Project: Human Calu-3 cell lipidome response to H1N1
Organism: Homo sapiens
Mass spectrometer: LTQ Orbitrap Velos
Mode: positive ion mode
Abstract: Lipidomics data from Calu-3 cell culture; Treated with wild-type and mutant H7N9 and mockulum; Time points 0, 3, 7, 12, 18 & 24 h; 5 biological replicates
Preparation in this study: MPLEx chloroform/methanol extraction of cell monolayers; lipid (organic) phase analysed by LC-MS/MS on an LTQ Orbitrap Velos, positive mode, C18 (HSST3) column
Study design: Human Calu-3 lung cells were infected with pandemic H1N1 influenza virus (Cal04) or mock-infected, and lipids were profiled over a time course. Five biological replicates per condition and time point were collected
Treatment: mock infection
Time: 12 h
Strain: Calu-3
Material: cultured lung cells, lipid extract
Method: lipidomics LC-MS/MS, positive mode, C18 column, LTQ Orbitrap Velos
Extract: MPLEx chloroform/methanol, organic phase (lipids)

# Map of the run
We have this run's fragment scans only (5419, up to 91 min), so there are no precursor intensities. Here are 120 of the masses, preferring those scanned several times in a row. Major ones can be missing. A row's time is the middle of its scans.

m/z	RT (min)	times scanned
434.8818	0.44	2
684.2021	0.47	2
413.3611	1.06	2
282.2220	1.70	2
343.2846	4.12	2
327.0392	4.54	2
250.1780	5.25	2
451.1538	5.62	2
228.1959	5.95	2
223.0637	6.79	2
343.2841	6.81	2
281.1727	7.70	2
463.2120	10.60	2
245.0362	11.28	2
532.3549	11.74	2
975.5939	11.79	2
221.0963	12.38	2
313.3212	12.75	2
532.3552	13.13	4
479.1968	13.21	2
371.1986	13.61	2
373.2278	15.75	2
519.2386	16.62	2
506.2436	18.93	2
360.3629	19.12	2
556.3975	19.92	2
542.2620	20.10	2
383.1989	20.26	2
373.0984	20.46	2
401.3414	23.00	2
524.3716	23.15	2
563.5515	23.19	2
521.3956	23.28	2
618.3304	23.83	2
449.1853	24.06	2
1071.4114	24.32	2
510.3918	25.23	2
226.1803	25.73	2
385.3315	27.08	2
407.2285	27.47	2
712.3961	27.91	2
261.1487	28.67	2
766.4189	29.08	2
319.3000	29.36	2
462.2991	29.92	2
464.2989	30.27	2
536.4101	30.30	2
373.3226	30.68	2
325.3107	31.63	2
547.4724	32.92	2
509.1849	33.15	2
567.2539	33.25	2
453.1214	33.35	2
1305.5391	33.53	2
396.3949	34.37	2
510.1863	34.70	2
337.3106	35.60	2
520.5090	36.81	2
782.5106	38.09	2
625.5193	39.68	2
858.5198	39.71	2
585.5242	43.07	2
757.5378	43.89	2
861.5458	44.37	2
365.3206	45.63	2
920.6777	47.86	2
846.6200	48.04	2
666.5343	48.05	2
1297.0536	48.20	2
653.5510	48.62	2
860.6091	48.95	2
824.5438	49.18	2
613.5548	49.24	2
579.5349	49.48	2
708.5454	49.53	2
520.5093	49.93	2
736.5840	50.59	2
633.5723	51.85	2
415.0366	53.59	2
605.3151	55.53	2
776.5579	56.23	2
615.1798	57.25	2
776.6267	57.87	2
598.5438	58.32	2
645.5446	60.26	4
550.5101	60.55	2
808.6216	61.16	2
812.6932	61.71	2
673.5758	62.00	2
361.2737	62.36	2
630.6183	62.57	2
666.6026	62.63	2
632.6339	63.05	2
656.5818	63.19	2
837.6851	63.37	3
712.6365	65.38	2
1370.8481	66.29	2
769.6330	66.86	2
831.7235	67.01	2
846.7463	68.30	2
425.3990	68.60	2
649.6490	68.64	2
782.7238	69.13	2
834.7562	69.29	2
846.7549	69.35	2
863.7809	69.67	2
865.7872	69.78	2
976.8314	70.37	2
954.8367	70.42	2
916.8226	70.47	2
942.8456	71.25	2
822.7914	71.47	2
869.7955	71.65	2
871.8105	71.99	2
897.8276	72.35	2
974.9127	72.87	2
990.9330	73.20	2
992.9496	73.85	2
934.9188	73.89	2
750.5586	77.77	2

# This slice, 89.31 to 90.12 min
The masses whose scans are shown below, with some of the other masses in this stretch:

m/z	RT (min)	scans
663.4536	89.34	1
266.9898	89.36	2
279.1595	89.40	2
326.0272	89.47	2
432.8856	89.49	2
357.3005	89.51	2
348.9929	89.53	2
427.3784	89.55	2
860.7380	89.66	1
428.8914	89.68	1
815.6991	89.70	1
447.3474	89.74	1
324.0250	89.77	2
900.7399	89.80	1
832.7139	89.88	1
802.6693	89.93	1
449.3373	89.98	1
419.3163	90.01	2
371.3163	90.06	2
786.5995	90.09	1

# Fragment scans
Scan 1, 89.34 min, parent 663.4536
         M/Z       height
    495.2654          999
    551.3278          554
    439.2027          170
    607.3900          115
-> [M+H]+ of C42H63O4P, probably Tris(2,4-di-tert-butylphenyl)phosphate, CC(C)(C)c1ccc(OP(=O)(Oc2ccc(C(C)(C)C)cc2C(C)(C)C)Oc2ccc(C(C)(C)C)cc2C(C)(C)C)c(C(C)(C)C)c1. Class: Organic phosphoric acids and derivatives.
Assigned peaks: m/z 607.3900 C38H56O4P+; m/z 551.3278 C34H48O4P+; m/z 495.2654 C30H40O4P+; m/z 439.2027 C26H32O4P+
Candidates for C42H63O4P [M+H]+, with the chance of each: Tris(2,4-di-tert-butylphenyl)phosphate, CC(C)(C)c1ccc(OP(=O)(Oc2ccc(C(C)(C)C)cc2C(C)(C)C)Oc2ccc(C(C)(C)C)cc2C(C)(C)C)c(C(C)(C)C)c1, p=80%; tris(3,5-ditert-butylphenyl) phosphate, CC(C)(C)c1cc(OP(=O)(Oc2cc(C(C)(C)C)cc(C(C)(C)C)c2)Oc2cc(C(C)(C)C)cc(C(C)(C)C)c2)cc(C(C)(C)C)c1, p=4%; none of these, p=16%

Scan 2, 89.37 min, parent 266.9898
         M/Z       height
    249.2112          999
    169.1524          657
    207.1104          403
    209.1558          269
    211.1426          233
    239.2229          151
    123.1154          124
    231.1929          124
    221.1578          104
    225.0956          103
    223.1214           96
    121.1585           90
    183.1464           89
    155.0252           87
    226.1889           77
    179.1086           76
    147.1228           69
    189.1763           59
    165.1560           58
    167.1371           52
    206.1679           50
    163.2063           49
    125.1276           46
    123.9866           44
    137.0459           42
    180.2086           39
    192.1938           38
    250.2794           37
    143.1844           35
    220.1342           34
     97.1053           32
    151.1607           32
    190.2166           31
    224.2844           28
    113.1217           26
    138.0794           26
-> Reads as inorganic or metal-containing ion. A better scan would help confirm this.

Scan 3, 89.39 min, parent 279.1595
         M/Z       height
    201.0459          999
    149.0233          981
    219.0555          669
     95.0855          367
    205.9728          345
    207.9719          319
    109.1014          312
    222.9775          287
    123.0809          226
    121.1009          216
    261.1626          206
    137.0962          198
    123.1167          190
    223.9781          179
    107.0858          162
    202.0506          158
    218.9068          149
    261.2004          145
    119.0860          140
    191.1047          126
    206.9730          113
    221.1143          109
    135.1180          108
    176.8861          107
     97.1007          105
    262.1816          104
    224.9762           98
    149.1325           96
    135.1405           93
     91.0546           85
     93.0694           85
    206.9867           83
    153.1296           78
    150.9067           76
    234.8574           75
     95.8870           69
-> Ion C16H23O4+, likely [M+H]+ of C16H22O4; structure open.

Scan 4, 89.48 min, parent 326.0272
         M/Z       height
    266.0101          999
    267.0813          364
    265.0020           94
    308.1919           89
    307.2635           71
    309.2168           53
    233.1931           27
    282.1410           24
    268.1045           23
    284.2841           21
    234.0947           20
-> Reads as inorganic or metal-containing ion. A better scan would help confirm this.

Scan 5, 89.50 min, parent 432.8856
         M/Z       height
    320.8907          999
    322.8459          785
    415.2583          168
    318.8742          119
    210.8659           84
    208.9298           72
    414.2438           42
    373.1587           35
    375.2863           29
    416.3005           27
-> Reads as inorganic or metal-containing ion. A better scan would help confirm this.

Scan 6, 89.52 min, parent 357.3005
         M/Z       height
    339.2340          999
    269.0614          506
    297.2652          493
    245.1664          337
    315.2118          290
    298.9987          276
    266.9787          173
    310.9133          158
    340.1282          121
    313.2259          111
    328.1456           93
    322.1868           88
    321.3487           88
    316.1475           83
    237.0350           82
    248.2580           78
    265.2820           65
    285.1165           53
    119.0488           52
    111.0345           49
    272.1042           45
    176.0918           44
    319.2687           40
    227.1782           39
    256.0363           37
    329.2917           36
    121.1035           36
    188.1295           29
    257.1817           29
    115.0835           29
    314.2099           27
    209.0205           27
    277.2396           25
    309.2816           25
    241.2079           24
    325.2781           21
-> Best ion formula, uncertain: C21H41O4+. A better scan would help confirm this.

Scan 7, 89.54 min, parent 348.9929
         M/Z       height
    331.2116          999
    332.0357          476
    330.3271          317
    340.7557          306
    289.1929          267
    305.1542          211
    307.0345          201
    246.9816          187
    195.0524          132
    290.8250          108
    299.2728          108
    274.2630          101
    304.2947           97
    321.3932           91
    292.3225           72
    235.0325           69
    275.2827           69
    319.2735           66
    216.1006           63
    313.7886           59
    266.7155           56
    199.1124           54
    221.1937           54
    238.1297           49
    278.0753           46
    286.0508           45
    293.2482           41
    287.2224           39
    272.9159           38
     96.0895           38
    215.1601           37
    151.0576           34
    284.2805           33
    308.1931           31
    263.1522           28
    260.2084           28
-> Reads as inorganic or metal-containing ion. A better scan would help confirm this.

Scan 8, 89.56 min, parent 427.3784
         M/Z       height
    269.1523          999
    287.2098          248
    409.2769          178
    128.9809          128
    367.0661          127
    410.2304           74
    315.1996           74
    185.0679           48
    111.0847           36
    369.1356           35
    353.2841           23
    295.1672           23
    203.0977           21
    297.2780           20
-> Composition C26H51O4+; not identified further. A better scan would help confirm this. Much of the strong signal is not assigned to this ion.

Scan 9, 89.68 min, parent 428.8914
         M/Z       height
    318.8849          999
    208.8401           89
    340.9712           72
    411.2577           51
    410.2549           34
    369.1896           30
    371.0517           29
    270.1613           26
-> Composition C9H16Cl6O4P+; not identified further. A better scan would help confirm this.

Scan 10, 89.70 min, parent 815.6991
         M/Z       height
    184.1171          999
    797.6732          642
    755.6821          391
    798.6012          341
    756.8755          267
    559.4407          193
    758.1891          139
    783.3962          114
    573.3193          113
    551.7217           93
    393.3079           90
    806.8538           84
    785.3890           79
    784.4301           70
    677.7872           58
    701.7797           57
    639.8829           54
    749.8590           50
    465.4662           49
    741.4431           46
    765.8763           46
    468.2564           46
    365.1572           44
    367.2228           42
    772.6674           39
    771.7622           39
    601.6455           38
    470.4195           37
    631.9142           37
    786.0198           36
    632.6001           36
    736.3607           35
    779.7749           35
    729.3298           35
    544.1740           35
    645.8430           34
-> Best ion formula, uncertain: C47H96N2O6P+.

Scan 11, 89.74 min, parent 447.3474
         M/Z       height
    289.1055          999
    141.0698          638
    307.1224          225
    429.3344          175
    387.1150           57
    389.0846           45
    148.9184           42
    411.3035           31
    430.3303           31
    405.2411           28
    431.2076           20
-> Best ion formula, uncertain: C28H47O4+.

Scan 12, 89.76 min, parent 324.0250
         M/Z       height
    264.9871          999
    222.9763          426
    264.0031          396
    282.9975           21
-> Losses from the precursor: C2H4O2 to 264.0031. Tentative formulas, best first: C8H16KNO8P+ 0.10.

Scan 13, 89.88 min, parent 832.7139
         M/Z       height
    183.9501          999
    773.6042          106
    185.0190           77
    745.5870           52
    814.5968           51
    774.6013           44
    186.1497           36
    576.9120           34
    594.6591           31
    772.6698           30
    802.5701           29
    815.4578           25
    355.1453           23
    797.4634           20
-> Best ion formula, uncertain: C50H94N3O6+. Another ion of the same compound would help confirm this. Much of the strong signal is not assigned to this ion.

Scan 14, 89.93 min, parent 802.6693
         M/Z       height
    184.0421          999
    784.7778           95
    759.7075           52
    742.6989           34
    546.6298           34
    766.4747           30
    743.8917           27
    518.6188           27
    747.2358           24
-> Best ion formula, uncertain: C46H93NO7P+. A better scan would help confirm this.

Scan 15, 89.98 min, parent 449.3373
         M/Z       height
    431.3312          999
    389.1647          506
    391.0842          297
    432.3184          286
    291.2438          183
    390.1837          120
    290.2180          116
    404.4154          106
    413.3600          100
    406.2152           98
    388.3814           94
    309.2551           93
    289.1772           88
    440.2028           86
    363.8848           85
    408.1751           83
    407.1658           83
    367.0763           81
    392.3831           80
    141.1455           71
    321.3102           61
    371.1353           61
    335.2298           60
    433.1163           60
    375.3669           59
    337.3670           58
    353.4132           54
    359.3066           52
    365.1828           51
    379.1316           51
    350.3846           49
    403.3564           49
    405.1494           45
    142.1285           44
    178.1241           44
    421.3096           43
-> Best ion formula, uncertain: C26H45N2O4+.

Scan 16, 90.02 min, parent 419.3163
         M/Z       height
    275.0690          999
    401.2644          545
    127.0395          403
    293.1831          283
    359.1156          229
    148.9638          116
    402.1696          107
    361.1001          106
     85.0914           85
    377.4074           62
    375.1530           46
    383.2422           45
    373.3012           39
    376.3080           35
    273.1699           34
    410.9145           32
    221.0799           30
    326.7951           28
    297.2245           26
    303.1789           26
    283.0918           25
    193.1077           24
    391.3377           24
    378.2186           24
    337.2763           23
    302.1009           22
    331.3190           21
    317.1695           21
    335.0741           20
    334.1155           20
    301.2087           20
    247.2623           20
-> Best ion formula, uncertain: C26H43O4+. Much of the strong signal is not assigned to this ion.

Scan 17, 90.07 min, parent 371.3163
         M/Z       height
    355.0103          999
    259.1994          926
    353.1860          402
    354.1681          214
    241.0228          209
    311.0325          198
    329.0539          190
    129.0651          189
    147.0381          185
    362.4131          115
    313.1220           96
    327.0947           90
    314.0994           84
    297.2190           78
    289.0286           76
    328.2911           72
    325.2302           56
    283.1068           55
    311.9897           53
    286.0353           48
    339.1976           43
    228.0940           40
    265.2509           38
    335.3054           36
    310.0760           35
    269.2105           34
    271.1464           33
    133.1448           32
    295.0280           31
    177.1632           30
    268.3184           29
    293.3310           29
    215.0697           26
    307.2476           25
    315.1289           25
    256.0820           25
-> Composition C22H43O4+; not identified further. A better scan would help confirm this. Much of the strong signal is not assigned to this ion.

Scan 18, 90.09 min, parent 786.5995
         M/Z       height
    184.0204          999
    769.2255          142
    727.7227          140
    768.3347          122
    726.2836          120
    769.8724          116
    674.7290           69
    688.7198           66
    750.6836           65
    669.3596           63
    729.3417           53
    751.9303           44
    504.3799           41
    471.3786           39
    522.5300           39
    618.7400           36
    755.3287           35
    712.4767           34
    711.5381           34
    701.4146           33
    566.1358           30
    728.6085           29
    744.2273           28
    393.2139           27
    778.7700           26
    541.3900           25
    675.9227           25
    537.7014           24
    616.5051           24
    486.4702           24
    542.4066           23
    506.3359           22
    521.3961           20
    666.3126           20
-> Best ion formula, uncertain: C44H85NO8P+.

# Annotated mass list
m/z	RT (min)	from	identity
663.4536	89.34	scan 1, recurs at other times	likely Tris(2,4-di-tert-butylphenyl)phosphate, C42H63O4P [M+H]+, usually a lab contaminant (perhaps background, or a peak's tail)
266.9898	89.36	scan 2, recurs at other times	probably an inorganic or metal-containing ion (perhaps background, or a peak's tail)
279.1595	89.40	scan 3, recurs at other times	probably C16H22O4 [M+H]+ (perhaps background, or a peak's tail)
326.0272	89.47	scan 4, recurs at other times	probably an inorganic or metal-containing ion (perhaps background, or a peak's tail)
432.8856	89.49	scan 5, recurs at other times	probably an inorganic or metal-containing ion (perhaps background, or a peak's tail)
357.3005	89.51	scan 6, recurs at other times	tentatively C21H41O4+ (perhaps background, or a peak's tail)
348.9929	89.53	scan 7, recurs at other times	probably an inorganic or metal-containing ion (perhaps background, or a peak's tail)
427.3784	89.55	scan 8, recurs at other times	probably C26H51O4+ (the spectrum may be mixed) (perhaps background, or a peak's tail)
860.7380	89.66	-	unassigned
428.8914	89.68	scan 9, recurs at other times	probably C9H16Cl6O4P+ (perhaps background, or a peak's tail)
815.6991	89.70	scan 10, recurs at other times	tentatively C47H96N2O6P+ (perhaps background, or a peak's tail)
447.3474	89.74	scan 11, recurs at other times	tentatively C28H47O4+ (perhaps background, or a peak's tail)
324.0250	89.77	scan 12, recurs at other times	unassigned (perhaps background, or a peak's tail)
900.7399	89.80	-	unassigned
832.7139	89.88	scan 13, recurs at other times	tentatively C50H94N3O6+ (the spectrum may be mixed) (perhaps background, or a peak's tail)
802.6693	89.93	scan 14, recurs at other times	tentatively C46H93NO7P+ (perhaps background, or a peak's tail)
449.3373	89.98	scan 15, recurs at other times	tentatively C26H45N2O4+ (perhaps background, or a peak's tail)
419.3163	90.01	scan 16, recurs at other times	tentatively C26H43O4+ (the spectrum may be mixed) (perhaps background, or a peak's tail)
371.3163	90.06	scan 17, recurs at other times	probably C22H43O4+ (the spectrum may be mixed) (perhaps background, or a peak's tail)
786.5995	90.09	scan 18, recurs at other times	tentatively C44H85NO8P+ (perhaps background, or a peak's tail)